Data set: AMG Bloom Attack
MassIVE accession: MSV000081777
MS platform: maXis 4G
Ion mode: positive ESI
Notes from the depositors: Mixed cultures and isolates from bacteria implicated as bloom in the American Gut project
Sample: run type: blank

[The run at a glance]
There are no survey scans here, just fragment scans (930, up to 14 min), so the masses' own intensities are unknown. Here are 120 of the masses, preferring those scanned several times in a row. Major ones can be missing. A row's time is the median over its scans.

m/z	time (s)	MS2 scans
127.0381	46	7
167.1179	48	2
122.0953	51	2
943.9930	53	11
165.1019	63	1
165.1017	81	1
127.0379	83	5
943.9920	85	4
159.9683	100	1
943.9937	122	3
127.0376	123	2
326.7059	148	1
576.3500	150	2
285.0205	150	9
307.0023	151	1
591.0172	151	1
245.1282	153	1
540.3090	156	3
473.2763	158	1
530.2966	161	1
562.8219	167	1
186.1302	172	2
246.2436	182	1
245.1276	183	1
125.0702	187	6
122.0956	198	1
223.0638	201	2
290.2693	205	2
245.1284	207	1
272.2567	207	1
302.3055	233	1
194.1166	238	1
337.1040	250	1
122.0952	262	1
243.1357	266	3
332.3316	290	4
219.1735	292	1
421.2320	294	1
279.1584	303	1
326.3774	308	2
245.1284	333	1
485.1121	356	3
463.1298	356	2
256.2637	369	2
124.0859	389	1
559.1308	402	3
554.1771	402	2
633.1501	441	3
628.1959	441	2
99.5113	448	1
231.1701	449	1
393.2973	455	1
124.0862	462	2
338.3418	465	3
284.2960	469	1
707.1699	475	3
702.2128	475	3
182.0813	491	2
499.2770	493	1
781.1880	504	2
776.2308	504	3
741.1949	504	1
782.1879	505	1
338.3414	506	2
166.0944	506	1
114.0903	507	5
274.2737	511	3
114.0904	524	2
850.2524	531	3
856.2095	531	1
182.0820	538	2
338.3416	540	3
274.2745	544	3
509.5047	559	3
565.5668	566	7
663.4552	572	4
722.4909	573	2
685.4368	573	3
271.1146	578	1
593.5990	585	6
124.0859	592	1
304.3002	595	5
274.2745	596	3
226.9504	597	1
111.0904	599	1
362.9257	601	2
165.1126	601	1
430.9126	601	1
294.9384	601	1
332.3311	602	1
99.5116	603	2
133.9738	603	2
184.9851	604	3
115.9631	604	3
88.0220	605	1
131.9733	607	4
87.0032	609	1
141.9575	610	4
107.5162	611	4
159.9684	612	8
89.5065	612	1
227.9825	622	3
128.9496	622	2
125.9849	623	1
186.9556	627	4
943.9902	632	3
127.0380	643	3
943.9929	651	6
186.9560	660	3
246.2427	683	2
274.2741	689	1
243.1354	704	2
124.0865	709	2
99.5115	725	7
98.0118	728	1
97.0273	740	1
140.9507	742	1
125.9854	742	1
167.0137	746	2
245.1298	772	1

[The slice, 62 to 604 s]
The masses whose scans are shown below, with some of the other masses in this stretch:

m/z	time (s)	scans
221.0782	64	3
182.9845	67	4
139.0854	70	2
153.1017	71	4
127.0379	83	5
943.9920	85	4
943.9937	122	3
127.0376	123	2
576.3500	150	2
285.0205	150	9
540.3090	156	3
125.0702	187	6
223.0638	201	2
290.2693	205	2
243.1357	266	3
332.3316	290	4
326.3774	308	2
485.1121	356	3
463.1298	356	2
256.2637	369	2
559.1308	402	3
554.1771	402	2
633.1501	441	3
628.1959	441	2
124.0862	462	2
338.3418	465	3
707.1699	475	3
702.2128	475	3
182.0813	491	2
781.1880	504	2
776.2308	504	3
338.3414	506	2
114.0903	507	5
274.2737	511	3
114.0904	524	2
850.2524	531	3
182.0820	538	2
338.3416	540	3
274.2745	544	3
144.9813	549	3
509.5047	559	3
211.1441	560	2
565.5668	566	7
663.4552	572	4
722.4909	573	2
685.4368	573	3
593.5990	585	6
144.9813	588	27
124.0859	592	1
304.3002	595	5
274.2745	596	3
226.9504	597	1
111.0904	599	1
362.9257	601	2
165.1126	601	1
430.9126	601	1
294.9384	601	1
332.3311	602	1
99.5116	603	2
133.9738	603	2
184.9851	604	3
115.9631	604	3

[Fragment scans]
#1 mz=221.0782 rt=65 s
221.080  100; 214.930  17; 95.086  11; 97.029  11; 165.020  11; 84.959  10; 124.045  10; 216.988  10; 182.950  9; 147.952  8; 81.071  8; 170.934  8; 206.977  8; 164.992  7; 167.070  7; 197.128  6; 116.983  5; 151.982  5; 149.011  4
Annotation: Formula: undetermined. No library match.

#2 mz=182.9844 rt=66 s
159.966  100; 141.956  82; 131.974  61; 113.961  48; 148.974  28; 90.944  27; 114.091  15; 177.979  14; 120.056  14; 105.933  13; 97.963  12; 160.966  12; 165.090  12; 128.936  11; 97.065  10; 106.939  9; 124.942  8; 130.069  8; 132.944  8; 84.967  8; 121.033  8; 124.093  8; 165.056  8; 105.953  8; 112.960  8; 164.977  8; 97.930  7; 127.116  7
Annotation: Likely inorganic or metal-containing ion. A better scan would help confirm this. Estimated probability 0.78.

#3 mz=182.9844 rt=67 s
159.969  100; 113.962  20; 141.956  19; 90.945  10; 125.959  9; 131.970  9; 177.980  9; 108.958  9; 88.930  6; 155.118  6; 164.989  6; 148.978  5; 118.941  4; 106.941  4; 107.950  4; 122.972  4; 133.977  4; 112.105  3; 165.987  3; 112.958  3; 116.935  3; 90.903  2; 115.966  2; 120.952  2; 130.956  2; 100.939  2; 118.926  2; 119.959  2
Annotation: Likely inorganic or metal-containing ion. Estimated probability 0.80.

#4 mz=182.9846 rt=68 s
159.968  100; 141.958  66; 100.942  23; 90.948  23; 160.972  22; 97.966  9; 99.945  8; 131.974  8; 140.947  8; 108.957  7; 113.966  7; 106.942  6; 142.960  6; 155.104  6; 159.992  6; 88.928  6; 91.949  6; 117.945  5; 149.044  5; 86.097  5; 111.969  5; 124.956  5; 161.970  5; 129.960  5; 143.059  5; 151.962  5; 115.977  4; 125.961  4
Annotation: Likely inorganic or metal-containing ion. Estimated probability 0.80.

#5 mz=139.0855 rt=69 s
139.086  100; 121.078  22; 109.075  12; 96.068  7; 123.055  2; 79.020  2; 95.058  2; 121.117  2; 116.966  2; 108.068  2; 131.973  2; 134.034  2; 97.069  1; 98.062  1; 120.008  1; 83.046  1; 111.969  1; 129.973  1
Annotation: The ion is C7H11N2O+. A better scan would help confirm this.

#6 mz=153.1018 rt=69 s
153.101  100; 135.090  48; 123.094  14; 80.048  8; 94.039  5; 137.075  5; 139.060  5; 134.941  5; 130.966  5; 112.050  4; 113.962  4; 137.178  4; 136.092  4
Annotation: Best ion formula, uncertain: C8H13N2O+.

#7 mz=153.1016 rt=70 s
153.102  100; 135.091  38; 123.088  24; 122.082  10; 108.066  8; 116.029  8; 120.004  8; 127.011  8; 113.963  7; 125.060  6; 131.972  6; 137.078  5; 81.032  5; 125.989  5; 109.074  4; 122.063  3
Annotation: Best ion formula, uncertain: C8H13N2O+. A better scan would help confirm this.

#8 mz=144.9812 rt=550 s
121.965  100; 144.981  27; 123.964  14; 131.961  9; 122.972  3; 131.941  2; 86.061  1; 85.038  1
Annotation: Likely inorganic or metal-containing ion. Estimated probability 0.80.

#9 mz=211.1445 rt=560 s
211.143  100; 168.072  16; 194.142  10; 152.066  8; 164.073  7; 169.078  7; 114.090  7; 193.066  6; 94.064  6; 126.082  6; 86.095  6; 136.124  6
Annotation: The ion is C11H19N2O2+. A better scan would help confirm this.

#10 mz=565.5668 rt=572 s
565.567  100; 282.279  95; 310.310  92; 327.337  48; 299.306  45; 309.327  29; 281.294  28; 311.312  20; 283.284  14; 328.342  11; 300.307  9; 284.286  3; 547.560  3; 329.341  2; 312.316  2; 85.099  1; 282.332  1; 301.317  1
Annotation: Likely N-[2-(hexadecanoylamino)ethyl]octadecanamide, CCCCCCCCCCCCCCCCCC(=O)NCCNC(=O)CCCCCCCCCCCCCCC or a close isomer (C36H72N2O2, [M+H]+). Estimated probability 0.73. Likely class: Fatty Acyls.
Peaks:
  281.294 = C18H37N2+
  282.279 = C18H36NO+
  299.306 = C18H39N2O+
  309.327 = C20H41N2+
  310.310 = C20H40NO+
  327.337 = C20H43N2O+
  565.567 = precursor

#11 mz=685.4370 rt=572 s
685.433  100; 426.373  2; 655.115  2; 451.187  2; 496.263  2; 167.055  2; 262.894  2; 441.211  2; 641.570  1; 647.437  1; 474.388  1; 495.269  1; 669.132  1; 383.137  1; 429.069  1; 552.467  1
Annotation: The ion is C42H63NaO4P+. Another ion of the same compound would help confirm this.

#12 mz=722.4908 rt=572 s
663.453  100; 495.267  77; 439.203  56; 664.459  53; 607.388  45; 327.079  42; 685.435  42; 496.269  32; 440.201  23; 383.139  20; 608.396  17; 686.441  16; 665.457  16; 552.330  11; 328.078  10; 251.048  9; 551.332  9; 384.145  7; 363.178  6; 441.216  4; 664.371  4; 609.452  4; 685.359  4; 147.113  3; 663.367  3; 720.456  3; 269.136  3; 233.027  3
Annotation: Best ion formula, uncertain: C44H69NO5P+. Estimated probability 0.58.
Peaks:
  439.203 = C26H32O4P+
  440.201 = C25H31NO4P+
  441.216 = C26H34O4P+
  495.267 = C30H40O4P+
  551.332 = C34H48O4P+ (C10H21NO lost)
  607.388 = C38H56O4P+ (C6H13NO lost)
  663.453 = C42H64O4P+ (C2H5NO lost)

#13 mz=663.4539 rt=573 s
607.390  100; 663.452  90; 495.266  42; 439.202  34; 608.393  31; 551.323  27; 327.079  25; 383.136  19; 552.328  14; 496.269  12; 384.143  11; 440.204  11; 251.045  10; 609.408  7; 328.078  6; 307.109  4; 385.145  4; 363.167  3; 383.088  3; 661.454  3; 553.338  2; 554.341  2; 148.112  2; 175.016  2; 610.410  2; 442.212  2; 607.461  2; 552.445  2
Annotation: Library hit: Tris(2,4-di-tert-butylphenyl)phosphate; C42H63O4P; [M+H]+; CC(C)(C)c1ccc(OP(=O)(Oc2ccc(C(C)(C)C)cc2C(C)(C)C)Oc2ccc(C(C)(C)C)cc2C(C)(C)C)c(C(C)(C)C)c1. No standard was run, so an isomer is possible. Belongs to Organic acids and derivatives / Organic phosphoric acids and derivatives.
Peaks:
  383.136 = C22H24O4P+
  439.202 = C26H32O4P+
  495.266 = C30H40O4P+ (C12H24 lost)
  553.338 = C34H50O4P+ (C8H14 lost)
  607.390 = C38H56O4P+ (C4H8 lost)
  663.452 = precursor

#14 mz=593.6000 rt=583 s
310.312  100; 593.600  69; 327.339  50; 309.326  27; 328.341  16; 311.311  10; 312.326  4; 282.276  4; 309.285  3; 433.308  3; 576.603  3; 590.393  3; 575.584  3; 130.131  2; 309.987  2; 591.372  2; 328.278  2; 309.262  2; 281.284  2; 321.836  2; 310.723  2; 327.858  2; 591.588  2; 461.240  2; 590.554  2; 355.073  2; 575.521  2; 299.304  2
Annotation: Likely CCCCCCCCCCCCCCCCCC(=O)NCCNC(=O)CCCCCCCCCCCCCCCCC or a close isomer (C38H76N2O2, [M+H]+). Estimated probability 0.73. Likely class: Fatty Acyls.
Peaks:
  309.326 = C20H41N2+
  310.312 = C20H40NO+
  312.326 = C20H42NO+
  327.339 = C20H43N2O+
  593.600 = precursor

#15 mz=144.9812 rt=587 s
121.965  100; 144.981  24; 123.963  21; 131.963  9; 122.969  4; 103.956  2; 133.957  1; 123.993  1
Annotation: Likely inorganic or metal-containing ion. Estimated probability 0.80.

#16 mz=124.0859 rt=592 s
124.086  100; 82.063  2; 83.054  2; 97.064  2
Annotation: Ion C6H10N3+, likely [M+H]+ of C6H9N3; structure open. A better scan would help confirm this. Estimated probability 0.85.
Peaks:
  82.063 = C5H8N+ (CH2N2 lost)
  124.086 = precursor
Candidates for C6H9N3 [M+H]+, with the chance of each:
  2-amino-4,6-dimethylpyrimidine, Cc1cc(C)nc(N)n1 (0.31)
  2,5-dimethylpyrimidin-4-amine, Cc1ncc(C)c(N)n1 (0.24)
  3,3'-Iminobispropanenitrile, N#CCCNCCC#N (0.05)
  not listed (0.40)

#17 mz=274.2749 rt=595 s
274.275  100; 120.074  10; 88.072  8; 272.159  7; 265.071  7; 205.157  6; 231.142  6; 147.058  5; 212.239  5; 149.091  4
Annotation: Best ion formula, uncertain: C16H36NO2+.

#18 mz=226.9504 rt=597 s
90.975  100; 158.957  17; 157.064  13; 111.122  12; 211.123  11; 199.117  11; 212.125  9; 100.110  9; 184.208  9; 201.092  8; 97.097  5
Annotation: Likely salt cluster ion. A better scan would help confirm this. Estimated probability 0.95.

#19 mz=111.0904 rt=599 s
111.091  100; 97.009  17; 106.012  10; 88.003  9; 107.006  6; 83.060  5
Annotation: Best ion formula, uncertain: C6H11N2+.

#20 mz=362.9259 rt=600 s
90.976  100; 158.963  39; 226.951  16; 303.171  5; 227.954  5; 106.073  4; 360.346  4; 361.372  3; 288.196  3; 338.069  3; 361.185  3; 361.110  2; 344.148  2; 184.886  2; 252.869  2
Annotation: Likely salt cluster ion. Estimated probability 0.80.

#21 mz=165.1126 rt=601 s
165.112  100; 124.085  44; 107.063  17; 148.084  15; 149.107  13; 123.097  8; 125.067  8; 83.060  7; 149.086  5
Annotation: Best ion formula, uncertain: C8H13N4+. A better scan would help confirm this.

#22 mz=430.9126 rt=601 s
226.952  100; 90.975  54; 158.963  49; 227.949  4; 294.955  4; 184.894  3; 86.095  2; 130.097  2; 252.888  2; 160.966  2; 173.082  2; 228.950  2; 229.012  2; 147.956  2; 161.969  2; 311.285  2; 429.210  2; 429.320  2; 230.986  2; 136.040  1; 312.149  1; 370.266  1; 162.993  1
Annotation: Likely salt cluster ion. Estimated probability 0.80.

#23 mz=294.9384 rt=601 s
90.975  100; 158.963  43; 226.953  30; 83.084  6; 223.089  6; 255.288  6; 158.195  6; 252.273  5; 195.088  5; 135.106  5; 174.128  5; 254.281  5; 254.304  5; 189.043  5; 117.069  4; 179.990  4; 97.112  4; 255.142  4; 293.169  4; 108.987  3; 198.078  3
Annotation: Likely salt cluster ion. Estimated probability 0.97.

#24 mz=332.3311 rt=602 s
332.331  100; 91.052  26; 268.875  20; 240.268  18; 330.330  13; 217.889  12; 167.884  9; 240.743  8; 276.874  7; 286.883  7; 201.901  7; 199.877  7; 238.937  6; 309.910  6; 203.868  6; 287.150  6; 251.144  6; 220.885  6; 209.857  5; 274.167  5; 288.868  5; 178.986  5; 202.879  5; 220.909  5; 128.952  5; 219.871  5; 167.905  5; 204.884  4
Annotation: Best ion formula, uncertain: C23H42N+.

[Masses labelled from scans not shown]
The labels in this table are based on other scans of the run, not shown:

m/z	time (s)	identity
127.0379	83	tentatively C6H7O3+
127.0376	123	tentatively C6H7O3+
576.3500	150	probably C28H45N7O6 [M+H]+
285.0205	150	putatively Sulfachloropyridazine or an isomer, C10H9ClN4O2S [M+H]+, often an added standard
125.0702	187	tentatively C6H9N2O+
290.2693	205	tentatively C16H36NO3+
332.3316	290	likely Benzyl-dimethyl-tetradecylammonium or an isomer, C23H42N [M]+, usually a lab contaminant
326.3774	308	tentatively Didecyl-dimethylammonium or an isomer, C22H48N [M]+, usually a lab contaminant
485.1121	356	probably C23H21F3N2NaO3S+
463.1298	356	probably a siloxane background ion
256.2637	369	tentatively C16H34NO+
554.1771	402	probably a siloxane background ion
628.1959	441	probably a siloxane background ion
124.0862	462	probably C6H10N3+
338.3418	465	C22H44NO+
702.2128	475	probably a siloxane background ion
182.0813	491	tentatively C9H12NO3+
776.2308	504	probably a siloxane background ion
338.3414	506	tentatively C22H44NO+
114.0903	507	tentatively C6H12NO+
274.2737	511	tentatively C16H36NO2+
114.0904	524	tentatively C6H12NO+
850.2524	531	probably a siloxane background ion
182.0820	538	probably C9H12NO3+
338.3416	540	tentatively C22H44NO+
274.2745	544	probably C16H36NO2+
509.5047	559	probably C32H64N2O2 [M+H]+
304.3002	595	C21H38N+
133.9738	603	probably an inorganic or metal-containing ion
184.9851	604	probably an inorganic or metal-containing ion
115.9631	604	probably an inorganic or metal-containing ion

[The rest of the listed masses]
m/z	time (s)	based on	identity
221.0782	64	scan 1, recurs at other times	unlabelled (perhaps background, or a peak's tail)
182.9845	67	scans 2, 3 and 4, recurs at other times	probably an inorganic or metal-containing ion (perhaps background, or a peak's tail)
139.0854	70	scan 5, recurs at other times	probably C7H11N2O+ (perhaps background, or a peak's tail)
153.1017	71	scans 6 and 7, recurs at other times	tentatively C8H13N2O+ (perhaps background, or a peak's tail)
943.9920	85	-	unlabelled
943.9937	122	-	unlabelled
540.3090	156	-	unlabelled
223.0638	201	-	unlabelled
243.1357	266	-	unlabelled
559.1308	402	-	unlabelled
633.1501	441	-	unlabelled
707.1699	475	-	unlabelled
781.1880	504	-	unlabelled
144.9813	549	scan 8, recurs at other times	probably an inorganic or metal-containing ion (perhaps background, or a peak's tail)
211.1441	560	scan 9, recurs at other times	probably C11H19N2O2+ (perhaps background, or a peak's tail)
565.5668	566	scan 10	likely N-[2-(hexadecanoylamino)ethyl]octadecanamide or an isomer, C36H72N2O2 [M+H]+, usually a lab contaminant
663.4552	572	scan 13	putatively Tris(2,4-di-tert-butylphenyl)phosphate, C42H63O4P [M+H]+, usually a lab contaminant
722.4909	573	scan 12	tentatively C44H69NO5P+
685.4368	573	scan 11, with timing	probably [M+Na]+ of the molecule that gives 663.4552 (putatively Tris(2,4-di-tert-butylphenyl)phosphate), usually a lab contaminant
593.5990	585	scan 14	likely CCCCCCCCCCCCCCCCCC(=O)NCCNC(=O)CCCCCCCCCCCCCCCCC or an isomer, C38H76N2O2 [M+H]+, usually a lab contaminant
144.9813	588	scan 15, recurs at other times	probably an inorganic or metal-containing ion (perhaps background, or a peak's tail)
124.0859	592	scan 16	probably C6H9N3 [M+H]+
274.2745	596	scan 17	tentatively C16H36NO2+
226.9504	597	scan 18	probably a salt cluster ion
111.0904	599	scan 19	tentatively C6H11N2+
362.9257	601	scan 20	probably a salt cluster ion
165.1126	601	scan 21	tentatively C8H13N4+
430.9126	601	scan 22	probably a salt cluster ion
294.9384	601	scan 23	probably a salt cluster ion
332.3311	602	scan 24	tentatively C23H42N+
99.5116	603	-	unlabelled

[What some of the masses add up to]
- At 572 s, 2 masses probably come from one molecule, putatively Tris(2,4-di-tert-butylphenyl)phosphate (C42H63O4P), usually a lab contaminant: 663.4552 [M+H]+ and 685.4368 [M+Na]+.